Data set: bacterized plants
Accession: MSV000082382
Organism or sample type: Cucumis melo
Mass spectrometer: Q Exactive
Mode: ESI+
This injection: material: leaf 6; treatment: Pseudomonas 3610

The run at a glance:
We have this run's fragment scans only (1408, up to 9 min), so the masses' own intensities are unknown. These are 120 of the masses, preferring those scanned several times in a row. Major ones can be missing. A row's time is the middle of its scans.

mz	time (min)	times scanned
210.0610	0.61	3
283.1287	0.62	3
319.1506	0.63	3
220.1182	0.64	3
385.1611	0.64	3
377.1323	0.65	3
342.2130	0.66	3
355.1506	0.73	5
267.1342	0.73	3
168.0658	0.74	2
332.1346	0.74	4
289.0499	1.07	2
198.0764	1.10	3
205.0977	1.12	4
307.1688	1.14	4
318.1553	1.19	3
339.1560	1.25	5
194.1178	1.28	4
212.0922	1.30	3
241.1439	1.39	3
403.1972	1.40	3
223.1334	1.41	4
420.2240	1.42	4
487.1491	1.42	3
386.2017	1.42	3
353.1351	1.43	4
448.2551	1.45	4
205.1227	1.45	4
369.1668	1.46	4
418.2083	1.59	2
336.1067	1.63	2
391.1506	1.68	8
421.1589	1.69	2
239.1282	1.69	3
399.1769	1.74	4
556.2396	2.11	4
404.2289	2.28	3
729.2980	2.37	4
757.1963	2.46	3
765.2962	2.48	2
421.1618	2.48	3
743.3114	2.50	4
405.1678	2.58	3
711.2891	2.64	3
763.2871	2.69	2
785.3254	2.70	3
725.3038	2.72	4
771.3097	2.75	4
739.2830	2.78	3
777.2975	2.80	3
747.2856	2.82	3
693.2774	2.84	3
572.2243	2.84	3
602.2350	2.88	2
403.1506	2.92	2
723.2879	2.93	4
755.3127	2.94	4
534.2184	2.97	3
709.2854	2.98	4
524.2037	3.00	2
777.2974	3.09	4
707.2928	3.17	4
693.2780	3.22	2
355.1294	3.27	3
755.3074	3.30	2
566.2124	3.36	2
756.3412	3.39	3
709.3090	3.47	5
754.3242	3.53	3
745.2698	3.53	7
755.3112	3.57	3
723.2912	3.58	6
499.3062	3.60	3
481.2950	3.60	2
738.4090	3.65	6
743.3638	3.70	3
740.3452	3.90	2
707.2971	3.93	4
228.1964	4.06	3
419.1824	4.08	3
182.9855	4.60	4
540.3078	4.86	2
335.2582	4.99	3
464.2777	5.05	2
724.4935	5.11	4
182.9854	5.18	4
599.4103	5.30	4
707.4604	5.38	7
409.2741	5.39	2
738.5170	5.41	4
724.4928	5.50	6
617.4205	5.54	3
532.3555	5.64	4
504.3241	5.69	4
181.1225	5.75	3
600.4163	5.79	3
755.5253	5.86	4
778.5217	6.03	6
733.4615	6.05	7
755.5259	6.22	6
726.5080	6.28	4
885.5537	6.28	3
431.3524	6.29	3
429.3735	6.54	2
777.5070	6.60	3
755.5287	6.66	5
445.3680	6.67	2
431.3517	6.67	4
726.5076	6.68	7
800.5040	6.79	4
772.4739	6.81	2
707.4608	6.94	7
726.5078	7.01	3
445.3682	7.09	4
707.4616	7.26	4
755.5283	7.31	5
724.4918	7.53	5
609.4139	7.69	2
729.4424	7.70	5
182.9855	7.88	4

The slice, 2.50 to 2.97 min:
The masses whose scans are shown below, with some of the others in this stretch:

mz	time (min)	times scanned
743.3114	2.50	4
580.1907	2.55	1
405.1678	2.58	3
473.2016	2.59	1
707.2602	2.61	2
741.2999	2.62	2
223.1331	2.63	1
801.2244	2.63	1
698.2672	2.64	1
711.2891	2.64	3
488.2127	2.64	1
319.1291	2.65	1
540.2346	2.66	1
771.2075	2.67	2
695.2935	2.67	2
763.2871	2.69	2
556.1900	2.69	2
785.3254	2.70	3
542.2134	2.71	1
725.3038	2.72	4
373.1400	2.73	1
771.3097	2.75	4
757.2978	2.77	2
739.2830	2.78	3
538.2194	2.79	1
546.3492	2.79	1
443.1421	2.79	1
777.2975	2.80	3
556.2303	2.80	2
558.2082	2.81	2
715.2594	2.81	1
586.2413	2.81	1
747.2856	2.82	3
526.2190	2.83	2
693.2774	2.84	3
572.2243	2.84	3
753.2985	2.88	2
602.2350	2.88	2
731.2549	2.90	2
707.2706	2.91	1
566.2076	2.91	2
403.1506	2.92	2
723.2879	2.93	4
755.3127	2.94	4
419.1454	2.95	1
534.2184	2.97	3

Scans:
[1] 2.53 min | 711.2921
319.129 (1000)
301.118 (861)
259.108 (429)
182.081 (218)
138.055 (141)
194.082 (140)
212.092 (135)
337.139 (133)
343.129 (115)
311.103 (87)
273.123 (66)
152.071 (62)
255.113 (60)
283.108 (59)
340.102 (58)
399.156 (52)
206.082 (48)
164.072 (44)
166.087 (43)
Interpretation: Low-mass fragments fit 152.071 C8H10NO2+, 138.055 C7H8NO2+. Ranked ion formulas (unconfirmed): C40H43N2O10+ 0.19. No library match.

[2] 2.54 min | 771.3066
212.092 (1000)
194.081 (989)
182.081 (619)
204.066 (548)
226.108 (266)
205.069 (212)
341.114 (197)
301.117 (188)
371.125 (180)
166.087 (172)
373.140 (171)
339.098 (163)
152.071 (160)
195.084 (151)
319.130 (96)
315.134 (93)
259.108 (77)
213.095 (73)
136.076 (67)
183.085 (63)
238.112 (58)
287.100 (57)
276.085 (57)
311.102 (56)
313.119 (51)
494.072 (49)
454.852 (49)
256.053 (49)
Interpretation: Low-mass fragments fit 166.087 C9H12NO2+, 152.071 C8H10NO2+, 136.076 C8H10NO+. No confident formula. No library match.

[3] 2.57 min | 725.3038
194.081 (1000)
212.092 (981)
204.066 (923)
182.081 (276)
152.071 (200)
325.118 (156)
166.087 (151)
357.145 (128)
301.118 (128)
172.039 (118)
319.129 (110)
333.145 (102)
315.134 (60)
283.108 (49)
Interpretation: Low-mass fragments fit 166.087 C9H12NO2+, 152.071 C8H10NO2+. Ranked ion formulas (unconfirmed): C36H45N4O12+ 0.13. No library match.

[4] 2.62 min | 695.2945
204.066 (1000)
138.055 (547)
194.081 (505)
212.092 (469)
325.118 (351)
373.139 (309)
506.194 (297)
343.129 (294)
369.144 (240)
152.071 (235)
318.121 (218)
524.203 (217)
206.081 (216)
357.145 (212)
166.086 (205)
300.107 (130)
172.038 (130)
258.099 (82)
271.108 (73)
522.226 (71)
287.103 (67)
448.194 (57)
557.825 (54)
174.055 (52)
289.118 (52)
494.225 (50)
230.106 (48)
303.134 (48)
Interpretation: C35H43N4O11+; most likely C35H42N4O11 as [M+H]+. No structure assigned. A better scan would help confirm this. Estimated probability 0.80.

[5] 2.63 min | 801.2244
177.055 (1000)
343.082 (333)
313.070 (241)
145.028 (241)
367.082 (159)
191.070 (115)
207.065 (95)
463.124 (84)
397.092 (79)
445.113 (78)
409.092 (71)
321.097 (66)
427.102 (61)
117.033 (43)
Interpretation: Fragment formulas: 463.124 C22H23O11+, 367.082 C20H15O7+, 343.082 C18H15O7+, 313.070 C17H13O6+, 177.055 C10H9O3+, 145.028 C9H5O2+. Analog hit: a known compound | COc1cc(C=CC(=O)OC2C(c3c(O)cc4oc(-c5ccc(O)c(OC)c5)cc(=O)c4c3O)OC(CO)C(O)C2OC2OC(CO)C(O)C(O)C2OC2OC(CO)C(O)C(O)C2O)ccc1O | [M+H]+ | delta -162.0528 | -C6H10O5. (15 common, 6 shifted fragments) So [M+H]+ of C38H40O19. The scaffold is a hypothesis.

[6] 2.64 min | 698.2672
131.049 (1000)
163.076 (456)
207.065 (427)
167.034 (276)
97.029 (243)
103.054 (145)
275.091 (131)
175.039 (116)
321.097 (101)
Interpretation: Assigned ions: 207.065 C11H11O4+, 163.076 C10H11O2+, 131.049 C9H7O+. C32H44NO16+; most likely C32H40O16 as [M+NH4]+. No structure assigned. Estimated probability 0.95.

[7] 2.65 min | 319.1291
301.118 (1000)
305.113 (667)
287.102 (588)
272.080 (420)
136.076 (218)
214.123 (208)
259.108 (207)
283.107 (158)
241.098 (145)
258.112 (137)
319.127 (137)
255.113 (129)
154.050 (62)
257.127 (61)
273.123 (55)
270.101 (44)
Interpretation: Fragments: 305.113 C15H17N2O5+, 301.118 C16H17N2O4+, 287.102 C15H15N2O4+, 136.076 C8H10NO+. Ion formula C16H19N2O5+; adduct and structure open. Estimated probability 0.99.

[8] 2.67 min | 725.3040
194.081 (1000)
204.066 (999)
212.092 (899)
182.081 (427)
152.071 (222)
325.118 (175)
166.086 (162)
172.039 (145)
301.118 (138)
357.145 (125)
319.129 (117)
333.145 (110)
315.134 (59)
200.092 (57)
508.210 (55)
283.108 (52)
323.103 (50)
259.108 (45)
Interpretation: Low-mass fragments fit 152.071 C8H10NO2+. Ranked ion formulas (unconfirmed): C36H45N4O12+ 0.13. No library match.

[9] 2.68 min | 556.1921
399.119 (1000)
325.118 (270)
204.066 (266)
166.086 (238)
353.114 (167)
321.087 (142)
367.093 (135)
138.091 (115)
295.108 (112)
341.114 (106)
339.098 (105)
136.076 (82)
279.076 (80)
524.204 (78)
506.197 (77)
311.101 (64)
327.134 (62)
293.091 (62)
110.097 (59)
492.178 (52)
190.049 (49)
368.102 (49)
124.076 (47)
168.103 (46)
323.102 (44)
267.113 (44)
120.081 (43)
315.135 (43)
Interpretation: Low-mass fragments fit 138.091 C8H12NO+, 136.076 C8H10NO+, 110.097 C7H12N+. Ranked ion formulas (unconfirmed): C27H30N3O10+ 0.16. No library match.

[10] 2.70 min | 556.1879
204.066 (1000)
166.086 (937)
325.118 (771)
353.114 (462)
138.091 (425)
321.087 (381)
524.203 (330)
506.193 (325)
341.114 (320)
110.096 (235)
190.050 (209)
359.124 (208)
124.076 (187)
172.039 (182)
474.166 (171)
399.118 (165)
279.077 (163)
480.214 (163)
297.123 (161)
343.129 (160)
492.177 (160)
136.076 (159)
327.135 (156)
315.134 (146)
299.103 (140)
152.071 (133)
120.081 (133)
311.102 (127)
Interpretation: Low-mass fragments fit 152.071 C8H10NO2+, 138.091 C8H12NO+, 136.076 C8H10NO+, 124.076 C7H10NO+, 110.096 C7H12N+. Commonly read as 136.076 (tyrosine immonium), though other structures fit. No confident formula. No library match.

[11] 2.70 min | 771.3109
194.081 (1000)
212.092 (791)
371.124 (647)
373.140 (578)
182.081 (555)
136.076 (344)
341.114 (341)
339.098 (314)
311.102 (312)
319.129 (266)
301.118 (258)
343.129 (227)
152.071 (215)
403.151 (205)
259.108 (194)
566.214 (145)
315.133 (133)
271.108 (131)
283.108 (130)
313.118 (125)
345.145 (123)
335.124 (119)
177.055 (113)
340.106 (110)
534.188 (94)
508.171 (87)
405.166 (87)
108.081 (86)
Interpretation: Low-mass fragments fit 152.071 C8H10NO2+, 136.076 C8H10NO+, 108.081 C7H10N+. Commonly read as 136.076 (tyrosine immonium), though other structures fit. No confident formula. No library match.

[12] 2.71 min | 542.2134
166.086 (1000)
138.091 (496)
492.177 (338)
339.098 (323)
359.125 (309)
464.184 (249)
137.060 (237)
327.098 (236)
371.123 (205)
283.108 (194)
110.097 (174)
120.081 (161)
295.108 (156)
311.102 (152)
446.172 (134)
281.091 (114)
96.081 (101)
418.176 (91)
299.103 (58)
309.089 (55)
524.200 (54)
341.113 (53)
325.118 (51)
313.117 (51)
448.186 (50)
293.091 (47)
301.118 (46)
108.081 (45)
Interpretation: Assigned ions: 166.086 C9H12NO2+, 138.091 C8H12NO+. C27H32N3O9+; most likely C27H31N3O9 as [M+H]+. No structure assigned. Estimated probability 0.97.

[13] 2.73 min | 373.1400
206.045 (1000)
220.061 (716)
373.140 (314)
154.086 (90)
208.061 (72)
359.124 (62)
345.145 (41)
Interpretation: Assigned ions: 220.061 C11H10NO4+, 206.045 C10H8NO4+. Best ion formula, uncertain: C19H21N2O6+. Estimated probability 0.83.

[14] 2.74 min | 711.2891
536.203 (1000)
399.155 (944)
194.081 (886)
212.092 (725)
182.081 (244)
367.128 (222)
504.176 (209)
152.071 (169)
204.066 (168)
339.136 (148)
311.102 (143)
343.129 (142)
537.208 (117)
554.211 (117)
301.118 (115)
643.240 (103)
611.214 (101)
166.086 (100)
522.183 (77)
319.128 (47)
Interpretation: Best ion formula, uncertain: C35H43N4O12+. This ion alone may not settle the call. Estimated probability 0.67.

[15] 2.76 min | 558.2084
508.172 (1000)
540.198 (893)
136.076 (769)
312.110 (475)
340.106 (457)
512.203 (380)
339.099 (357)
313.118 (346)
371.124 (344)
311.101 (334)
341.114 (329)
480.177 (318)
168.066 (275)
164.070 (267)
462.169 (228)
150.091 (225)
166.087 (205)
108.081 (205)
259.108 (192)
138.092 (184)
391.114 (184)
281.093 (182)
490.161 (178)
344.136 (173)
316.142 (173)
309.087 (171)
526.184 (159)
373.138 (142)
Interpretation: Fragments: 540.198 C26H25F3N7O3+, 512.203 C25H25F3N7O2+, 508.172 C25H21F3N7O2+, 340.106 C19H13F3N3+, 313.118 C17H17N2O4+, 136.076 C8H10NO+. Formula C26H26F3N7O4 ([M+H]+), rings plus double bonds: 16. No structure assigned.

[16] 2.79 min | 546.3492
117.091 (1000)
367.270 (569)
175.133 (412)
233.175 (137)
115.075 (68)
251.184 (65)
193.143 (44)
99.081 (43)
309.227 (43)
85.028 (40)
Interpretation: Fragments: 367.270 C18H39O7+, 233.175 C12H25O4+, 193.143 C9H21O4+, 175.133 C9H19O3+, 117.091 C6H13O2+, 115.075 C6H11O2+. C24H52NO12+; most likely C24H48O12 as [M+NH4]+. No structure assigned. Estimated probability 0.95.
Chance of each structure for C24H48O12 [M+NH4]+:
- CC(CO)OCC(C)OCC(C)OCC(C)OCC(C)OCC(C)OC1OC(CO)C(O)C(O)C1O (in silico): 0.08
- CC(O)COC(C)COC(C)COC(C)COC(C)COC(C)COC1OC(CO)C(O)C(O)C1O (in silico): 0.08
- none of these: 0.84

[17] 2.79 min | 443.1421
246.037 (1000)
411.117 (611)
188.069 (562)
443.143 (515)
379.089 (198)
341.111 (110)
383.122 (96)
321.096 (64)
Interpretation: Best ion formula, uncertain: C20H24N2NaO8+. This ion alone may not settle the call. Estimated probability 0.72.

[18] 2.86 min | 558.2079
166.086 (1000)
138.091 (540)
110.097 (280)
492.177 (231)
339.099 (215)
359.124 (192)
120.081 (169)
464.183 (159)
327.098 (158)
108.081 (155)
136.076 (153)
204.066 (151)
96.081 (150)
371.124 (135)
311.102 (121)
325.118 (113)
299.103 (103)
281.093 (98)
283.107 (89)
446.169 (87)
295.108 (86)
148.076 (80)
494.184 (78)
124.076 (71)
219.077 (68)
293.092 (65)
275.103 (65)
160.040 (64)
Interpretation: Fragments: 166.086 C9H12NO2+, 138.091 C8H12NO+, 110.097 C7H12N+. Best ion formula, uncertain: C27H32N3O10+. Estimated probability 0.63.

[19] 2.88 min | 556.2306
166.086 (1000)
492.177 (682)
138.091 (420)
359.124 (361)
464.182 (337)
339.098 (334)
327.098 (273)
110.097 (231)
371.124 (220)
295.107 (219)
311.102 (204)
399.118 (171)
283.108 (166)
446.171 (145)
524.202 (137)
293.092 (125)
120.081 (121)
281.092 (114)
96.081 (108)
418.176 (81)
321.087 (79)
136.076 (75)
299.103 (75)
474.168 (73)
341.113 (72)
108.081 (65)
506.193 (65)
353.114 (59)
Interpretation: Fragment formulas: 492.177 C26H26N3O7+, 359.124 C18H19N2O6+, 166.086 C9H12NO2+, 138.091 C8H12NO+. C28H34N3O9+; most likely C28H33N3O9 as [M+H]+. No structure assigned. Estimated probability 0.96.

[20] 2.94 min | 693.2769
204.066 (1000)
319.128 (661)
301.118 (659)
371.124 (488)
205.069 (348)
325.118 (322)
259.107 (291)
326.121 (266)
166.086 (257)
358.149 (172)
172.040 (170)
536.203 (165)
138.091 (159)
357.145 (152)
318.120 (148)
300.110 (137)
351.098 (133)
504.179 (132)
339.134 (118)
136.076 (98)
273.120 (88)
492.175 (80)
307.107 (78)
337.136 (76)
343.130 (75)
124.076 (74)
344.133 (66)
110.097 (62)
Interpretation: Fragments: 319.128 C16H19N2O5+, 204.066 C11H10NO3+. C35H41N4O11+; most likely C35H40N4O11 as [M+H]+. No structure assigned. Estimated probability 0.93.

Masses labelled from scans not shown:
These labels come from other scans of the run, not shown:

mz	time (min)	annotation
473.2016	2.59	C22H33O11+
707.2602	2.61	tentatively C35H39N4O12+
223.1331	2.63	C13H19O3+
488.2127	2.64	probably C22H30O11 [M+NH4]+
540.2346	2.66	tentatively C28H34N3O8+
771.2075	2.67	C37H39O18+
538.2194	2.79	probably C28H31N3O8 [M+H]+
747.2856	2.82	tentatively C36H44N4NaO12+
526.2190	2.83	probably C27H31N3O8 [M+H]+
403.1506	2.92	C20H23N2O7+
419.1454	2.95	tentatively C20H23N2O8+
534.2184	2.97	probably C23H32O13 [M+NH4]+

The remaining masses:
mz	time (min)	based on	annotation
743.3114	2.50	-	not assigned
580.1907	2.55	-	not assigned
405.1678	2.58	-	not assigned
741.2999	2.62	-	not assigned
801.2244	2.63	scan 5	probably C38H40O19 [M+H]+
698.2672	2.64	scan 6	probably C32H40O16 [M+NH4]+
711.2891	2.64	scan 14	tentatively C35H43N4O12+
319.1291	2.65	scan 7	C16H19N2O5+
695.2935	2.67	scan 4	probably C35H42N4O11 [M+H]+
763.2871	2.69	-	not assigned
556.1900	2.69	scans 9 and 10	not assigned
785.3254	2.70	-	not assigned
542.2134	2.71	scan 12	probably C27H31N3O9 [M+H]+
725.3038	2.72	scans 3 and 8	not assigned
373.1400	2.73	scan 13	tentatively C19H21N2O6+
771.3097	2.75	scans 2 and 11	not assigned
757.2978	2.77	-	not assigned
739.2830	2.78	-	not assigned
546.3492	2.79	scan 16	probably C24H48O12 [M+NH4]+
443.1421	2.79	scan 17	tentatively C20H24N2NaO8+
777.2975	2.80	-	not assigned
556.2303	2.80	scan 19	probably C28H33N3O9 [M+H]+
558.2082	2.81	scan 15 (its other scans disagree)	probably C26H26F3N7O4 [M+H]+
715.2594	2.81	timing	probably [M+Na]+ of the molecule that gives 693.2774 (C35H40N4O11)
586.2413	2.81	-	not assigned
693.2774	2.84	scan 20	probably C35H40N4O11 [M+H]+
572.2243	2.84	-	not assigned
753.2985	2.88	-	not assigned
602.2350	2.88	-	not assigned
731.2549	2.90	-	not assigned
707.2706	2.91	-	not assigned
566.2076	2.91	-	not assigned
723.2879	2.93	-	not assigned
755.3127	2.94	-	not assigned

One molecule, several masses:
- At 2.84 min, 2 masses probably come from one molecule, C35H40N4O11: 693.2774 [M+H]+ and 715.2594 [M+Na]+.